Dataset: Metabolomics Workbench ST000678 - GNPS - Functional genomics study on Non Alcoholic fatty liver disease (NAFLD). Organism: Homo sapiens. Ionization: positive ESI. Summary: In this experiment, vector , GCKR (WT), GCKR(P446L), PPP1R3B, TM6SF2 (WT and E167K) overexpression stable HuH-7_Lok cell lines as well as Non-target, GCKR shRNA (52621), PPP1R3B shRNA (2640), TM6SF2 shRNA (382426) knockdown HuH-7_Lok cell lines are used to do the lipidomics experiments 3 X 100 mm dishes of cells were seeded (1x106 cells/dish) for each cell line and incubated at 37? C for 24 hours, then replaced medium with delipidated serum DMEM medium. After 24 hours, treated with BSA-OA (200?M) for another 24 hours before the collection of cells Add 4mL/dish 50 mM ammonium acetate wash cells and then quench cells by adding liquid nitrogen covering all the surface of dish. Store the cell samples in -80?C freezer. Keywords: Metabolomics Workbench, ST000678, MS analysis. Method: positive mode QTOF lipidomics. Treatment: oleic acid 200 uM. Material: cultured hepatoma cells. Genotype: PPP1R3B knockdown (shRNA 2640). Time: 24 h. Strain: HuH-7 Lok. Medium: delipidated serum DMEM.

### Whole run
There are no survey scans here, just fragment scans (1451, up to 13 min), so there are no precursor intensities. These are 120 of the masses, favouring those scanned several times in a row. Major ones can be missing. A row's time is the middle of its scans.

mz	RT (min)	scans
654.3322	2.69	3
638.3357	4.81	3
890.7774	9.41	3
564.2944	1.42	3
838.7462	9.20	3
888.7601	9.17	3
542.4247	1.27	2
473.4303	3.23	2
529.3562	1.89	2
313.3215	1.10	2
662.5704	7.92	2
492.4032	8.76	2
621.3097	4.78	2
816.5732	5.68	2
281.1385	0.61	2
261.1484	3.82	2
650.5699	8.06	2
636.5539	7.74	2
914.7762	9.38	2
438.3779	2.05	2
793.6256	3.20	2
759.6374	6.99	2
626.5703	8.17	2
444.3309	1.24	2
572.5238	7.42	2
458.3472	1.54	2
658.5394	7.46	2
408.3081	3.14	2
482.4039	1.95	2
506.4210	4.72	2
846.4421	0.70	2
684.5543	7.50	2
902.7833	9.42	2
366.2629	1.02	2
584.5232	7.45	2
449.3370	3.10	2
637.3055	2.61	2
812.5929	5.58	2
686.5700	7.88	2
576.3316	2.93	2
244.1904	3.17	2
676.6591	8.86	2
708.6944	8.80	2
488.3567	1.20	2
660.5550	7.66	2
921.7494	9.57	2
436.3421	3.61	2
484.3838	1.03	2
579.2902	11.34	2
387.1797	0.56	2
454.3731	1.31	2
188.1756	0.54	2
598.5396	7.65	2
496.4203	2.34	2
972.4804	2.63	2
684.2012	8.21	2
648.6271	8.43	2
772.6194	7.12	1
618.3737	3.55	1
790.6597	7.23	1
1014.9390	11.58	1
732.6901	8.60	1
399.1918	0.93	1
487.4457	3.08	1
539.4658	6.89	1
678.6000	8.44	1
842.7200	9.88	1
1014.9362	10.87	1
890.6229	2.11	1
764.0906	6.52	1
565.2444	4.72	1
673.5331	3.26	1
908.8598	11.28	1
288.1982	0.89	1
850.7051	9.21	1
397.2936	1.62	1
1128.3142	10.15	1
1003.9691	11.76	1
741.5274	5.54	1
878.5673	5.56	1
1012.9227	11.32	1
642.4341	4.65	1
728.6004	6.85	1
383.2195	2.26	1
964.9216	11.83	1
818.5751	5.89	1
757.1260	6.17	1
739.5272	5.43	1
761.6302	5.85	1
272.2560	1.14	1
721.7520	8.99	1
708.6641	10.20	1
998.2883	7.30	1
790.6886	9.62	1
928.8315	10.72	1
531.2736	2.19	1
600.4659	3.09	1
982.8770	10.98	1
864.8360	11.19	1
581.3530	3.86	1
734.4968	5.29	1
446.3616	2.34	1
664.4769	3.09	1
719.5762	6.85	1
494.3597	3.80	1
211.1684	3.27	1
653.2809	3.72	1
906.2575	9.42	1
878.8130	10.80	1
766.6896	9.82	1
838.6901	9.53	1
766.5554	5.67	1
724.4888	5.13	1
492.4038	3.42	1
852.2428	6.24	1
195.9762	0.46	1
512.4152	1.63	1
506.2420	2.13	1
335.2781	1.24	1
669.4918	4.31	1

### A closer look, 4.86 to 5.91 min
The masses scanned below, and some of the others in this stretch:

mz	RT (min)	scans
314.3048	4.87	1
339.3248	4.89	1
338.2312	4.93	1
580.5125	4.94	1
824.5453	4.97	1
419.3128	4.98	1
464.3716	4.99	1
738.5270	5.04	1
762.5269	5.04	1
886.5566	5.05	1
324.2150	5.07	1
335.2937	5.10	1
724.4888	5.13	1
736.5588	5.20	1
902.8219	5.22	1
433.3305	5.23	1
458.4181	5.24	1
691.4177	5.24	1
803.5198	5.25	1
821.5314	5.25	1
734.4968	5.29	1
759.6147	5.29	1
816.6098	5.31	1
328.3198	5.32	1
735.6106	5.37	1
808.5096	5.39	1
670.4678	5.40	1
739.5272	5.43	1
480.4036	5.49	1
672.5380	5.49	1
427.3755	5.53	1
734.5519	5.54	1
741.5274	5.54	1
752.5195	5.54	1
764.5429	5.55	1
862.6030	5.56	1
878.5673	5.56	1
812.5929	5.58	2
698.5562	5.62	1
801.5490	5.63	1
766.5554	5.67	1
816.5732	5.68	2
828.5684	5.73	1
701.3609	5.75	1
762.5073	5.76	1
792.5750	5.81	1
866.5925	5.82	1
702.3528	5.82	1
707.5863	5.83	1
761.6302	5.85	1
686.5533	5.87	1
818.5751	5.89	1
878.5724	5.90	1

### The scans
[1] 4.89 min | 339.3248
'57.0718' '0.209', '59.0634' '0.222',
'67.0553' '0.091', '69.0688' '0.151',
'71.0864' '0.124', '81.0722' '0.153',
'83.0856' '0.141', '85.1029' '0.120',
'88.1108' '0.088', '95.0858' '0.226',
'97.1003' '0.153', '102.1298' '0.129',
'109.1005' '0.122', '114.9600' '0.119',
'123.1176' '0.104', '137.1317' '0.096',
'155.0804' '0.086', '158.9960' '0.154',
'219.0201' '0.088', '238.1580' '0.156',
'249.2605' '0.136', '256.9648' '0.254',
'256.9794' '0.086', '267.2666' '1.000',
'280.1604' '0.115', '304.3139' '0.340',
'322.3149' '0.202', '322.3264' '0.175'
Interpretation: By mass alone: 97.1003 C7H13+, 95.0858 C7H11+, 83.0856 C6H11+, 71.0864 C5H11+, 69.0688 C5H9+. Formula: undetermined. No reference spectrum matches.

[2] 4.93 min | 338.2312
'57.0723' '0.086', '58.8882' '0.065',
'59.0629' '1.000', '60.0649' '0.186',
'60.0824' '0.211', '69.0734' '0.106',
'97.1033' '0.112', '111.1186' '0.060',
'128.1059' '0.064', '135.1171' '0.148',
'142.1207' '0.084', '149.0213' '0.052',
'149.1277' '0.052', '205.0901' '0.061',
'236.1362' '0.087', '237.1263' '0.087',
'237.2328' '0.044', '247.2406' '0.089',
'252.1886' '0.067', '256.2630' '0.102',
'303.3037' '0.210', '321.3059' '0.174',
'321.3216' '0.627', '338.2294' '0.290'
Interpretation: Ion formula probably C19H32NO4+. This spectrum alone may not be enough to confirm it.

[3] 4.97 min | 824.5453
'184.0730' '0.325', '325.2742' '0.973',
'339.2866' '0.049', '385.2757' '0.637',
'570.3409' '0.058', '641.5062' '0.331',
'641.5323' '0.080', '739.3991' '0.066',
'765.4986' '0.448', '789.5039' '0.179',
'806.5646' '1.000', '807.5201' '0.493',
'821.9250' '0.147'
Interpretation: Losses from the precursor: NH3 to 807.5201. Fragment formulas: 807.5201 C45H76O10P+, 789.5039 C45H74O9P+, 641.5062 C41H70O3P+, 385.2757 C25H37O3+, 325.2742 C20H37O3+, 184.0730 C5H15NO4P+. Ion formula probably C45H79NO10P+. Estimated probability 0.86. Likely class: Glycerophospholipids.

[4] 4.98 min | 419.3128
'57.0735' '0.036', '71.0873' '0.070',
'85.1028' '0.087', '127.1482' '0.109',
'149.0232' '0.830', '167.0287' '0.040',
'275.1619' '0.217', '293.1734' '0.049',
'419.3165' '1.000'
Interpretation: Ion formula probably C26H43O4+. This ion alone may not settle the call. Estimated probability 0.75.

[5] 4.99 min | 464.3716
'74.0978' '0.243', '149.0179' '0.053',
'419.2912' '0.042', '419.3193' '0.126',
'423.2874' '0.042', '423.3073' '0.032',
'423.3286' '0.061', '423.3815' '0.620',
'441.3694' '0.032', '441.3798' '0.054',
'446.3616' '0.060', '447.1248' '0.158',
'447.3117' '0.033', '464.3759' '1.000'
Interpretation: Ion formula probably C28H50NO4+. This spectrum alone may not be enough to confirm it.

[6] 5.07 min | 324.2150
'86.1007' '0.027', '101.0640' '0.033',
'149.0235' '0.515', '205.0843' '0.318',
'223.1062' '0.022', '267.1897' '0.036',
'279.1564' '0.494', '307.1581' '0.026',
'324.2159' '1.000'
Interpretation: Ion formula probably C18H30NO4+. A better scan would help confirm this.

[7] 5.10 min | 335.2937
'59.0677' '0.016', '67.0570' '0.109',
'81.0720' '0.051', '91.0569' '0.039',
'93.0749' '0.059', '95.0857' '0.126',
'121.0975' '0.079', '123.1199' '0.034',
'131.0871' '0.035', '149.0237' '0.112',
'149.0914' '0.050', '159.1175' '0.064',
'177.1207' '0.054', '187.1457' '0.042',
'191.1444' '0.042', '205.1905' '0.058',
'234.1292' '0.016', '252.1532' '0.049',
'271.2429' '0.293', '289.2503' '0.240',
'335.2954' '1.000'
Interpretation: Peaks explained: 271.2429 C20H31+, 191.1444 C13H19O+, 159.1175 C12H15+, 95.0857 C7H11+. Probably FA 20:3 ethyl ester, C22H38O2, as [M+H]+.

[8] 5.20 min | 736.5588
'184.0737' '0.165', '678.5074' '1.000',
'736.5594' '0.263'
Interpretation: Ion formula probably C44H71N7NaO+. Estimated probability 0.80.

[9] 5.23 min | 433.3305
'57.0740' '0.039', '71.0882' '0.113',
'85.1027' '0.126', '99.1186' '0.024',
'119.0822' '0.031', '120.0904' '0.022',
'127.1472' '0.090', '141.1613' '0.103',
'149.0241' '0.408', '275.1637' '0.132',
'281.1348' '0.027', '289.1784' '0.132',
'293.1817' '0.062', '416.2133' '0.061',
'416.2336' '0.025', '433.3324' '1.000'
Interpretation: C27H45O4+; most likely C27H44O4 as [M+H]+. No structure assigned. A better scan would help confirm this. Estimated probability 0.92.
Ranked candidates for C27H44O4 [M+H]+: 2-O-decyl 1-O-nonyl benzene-1,2-dicarboxylate, CCCCCCCCCCOC(=O)c1ccccc1C(=O)OCCCCCCCCC, p=7% | C=CC(C)(C)OC(=O)C(C)C1CCC2C3C(O)CC4CC(O)CCC4(C)C3CCC12C, p=4% | something else, p=89%

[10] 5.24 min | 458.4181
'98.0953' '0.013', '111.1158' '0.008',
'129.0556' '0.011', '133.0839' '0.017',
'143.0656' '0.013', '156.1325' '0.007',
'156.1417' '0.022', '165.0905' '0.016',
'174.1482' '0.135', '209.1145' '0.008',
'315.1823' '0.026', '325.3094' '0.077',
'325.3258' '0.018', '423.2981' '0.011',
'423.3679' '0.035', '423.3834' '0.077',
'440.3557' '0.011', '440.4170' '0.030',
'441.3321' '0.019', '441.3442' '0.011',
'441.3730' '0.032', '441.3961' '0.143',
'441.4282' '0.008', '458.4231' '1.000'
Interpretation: Losses from the precursor: H2O + NH3 to 423.3834. Ranked ion formulas (unconfirmed): C27H56NO4+, score 0.74. Assuming C27H56NO4+: peaks explained: 441.3961 C27H53O4+, 423.3834 C27H51O3+, 325.3094 C21H41O2+, 174.1482 C9H20NO2+. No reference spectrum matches.

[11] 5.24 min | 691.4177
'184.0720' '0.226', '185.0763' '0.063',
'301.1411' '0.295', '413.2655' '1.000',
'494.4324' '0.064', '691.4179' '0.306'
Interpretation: Assigned product ions: 413.2655 C24H38NaO4+, 301.1411 C16H22NaO4+. C40H60NaO8+; most likely C40H60O8 as [M+Na]+. No structure assigned. Estimated probability 0.74.

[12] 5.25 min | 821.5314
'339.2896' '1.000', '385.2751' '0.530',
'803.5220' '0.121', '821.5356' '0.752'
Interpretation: Losses from the precursor: H2O to 803.5220. Fragments: 803.5220 C46H76O9P+, 385.2751 C25H37O3+, 339.2896 C21H39O3+. Ion formula probably C46H78O10P+.

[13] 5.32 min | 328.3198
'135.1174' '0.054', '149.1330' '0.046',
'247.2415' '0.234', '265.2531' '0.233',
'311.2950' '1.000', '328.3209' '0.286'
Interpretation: Losses from the precursor: NH3 to 311.2950. Fragments: 311.2950 C20H39O2+, 247.2415 C18H31+. Probably FA 18:1 ethyl ester, C20H38O2, as [M+NH4]+. Estimated probability 0.72.

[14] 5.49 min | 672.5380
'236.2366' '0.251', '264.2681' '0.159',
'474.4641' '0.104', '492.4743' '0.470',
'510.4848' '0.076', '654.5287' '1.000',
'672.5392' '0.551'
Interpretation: Losses from the precursor: H2O to 654.5287, C6H12O6 to 492.4743. Fragments: 654.5287 C38H72NO7+, 492.4743 C32H62NO2+, 264.2681 C18H34N+, 236.2366 C16H30N+. Probably HexCer 32:1;O2, C38H73NO8, as [M+H]+. Estimated probability 0.78.

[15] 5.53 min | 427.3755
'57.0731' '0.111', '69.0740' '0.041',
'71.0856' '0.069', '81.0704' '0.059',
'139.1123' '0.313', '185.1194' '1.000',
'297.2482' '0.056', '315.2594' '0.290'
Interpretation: Ion formula probably C26H51O4+. A better scan would help confirm this.

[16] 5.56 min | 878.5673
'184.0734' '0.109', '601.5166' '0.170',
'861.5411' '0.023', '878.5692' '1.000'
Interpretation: Losses from the precursor: NH3 to 861.5411. Ion formula probably C45H85NO13P+. A better scan would help confirm this. Estimated probability 0.77.

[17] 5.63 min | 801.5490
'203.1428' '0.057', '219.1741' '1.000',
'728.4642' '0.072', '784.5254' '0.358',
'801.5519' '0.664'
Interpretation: Losses from the precursor: NH3 to 784.5254. Fragment formulas: 784.5254 C48H70N3O6+, 219.1741 C15H23O+. [M+NH4]+ of C48H69N3O6; best candidate, uncertain: Irganox 3114, CC(C)(C)c1cc(Cn2c(=O)n(Cc3cc(C(C)(C)C)c(O)c(C(C)(C)C)c3)c(=O)n(Cc3cc(C(C)(C)C)c(O)c(C(C)(C)C)c3)c2=O)cc(C(C)(C)C)c1O. Estimated probability 0.66.
Ranked candidates for C48H69N3O6 [M+NH4]+: Irganox 3114, CC(C)(C)c1cc(Cn2c(=O)n(Cc3cc(C(C)(C)C)c(O)c(C(C)(C)C)c3)c(=O)n(Cc3cc(C(C)(C)C)c(O)c(C(C)(C)C)c3)c2=O)cc(C(C)(C)C)c1O, p=66% | something else, p=34%

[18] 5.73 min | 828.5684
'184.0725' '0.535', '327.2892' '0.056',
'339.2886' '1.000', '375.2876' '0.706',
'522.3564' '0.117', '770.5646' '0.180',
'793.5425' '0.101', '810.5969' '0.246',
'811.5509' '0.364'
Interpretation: Fragment formulas: 375.2876 C24H39O3+, 339.2886 C21H39O3+. A weak lead: PS 39:3, C45H82NO10P, [M+H]+. Estimated probability 0.61.

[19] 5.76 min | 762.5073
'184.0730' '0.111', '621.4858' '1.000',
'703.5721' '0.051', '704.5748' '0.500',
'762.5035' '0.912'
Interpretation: Composition C43H73NO8P+; not identified further.

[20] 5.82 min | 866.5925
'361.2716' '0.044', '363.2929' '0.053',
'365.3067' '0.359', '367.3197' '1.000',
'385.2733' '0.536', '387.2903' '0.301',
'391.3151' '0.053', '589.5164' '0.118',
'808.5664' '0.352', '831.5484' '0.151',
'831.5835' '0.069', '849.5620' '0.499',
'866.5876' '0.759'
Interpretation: Fragments: 849.5620 C48H82O10P+, 831.5484 C48H80O9P+, 589.5164 C38H69O4+, 387.2903 C25H39O3+, 367.3197 C23H43O3+, 365.3067 C23H41O3+. C48H85NO10P+; most likely C48H81O10P as [M+NH4]+. No structure assigned. Estimated probability 0.77.

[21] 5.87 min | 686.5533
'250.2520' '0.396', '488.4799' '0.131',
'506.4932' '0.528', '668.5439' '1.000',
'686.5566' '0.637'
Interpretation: Losses from the precursor: H2O to 668.5439, C6H12O6 to 506.4932. Fragments: 668.5439 C39H74NO7+, 506.4932 C33H64NO2+. A weak lead: HexCer 33:1;O2, C39H75NO8, [M+H]+. Estimated probability 0.57.

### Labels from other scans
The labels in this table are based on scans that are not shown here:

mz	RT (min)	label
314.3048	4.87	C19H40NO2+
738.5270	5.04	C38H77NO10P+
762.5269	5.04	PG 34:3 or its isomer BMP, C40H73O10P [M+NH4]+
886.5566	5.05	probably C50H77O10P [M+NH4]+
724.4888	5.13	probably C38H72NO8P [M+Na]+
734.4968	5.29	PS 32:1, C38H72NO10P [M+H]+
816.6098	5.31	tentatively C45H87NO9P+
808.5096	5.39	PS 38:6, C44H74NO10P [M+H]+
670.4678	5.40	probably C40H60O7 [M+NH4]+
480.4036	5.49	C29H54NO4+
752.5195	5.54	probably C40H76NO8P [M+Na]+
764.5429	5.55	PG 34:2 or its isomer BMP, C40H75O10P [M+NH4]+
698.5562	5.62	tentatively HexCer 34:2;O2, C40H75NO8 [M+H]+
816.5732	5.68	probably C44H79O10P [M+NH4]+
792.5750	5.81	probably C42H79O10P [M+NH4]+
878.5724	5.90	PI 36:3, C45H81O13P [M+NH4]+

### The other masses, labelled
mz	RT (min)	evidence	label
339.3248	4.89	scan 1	unknown
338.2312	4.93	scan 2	tentatively C19H32NO4+
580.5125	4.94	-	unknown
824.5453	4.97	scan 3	tentatively C45H79NO10P+
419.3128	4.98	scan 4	tentatively C26H43O4+
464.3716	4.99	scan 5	tentatively C28H50NO4+
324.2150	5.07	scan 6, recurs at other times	tentatively C18H30NO4+ (perhaps background, or a peak's tail)
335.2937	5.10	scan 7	likely FA 20:3 ethyl ester, C22H38O2 [M+H]+
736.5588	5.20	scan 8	tentatively C44H71N7NaO+
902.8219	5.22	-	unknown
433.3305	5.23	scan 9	probably C27H44O4 [M+H]+
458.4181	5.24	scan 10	unknown
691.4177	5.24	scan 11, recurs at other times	probably C40H60O8 [M+Na]+ (perhaps background, or a peak's tail)
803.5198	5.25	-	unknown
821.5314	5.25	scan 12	tentatively C46H78O10P+
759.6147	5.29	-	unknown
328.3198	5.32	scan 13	likely FA 18:1 ethyl ester, C20H38O2 [M+NH4]+
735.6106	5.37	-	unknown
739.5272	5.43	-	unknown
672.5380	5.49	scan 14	likely HexCer 32:1;O2, C38H73NO8 [M+H]+
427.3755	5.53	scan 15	tentatively C26H51O4+
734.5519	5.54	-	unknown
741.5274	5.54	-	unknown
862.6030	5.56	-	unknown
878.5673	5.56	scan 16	tentatively C45H85NO13P+
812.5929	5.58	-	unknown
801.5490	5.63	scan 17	tentatively Irganox 3114, C48H69N3O6 [M+NH4]+, usually a lab contaminant
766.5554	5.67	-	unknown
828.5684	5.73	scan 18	tentatively PS 39:3, C45H82NO10P [M+H]+
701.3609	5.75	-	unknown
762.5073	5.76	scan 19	probably C43H73NO8P+
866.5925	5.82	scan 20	probably C48H81O10P [M+NH4]+
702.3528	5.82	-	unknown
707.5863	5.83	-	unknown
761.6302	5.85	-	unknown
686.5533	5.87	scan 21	tentatively HexCer 33:1;O2, C39H75NO8 [M+H]+
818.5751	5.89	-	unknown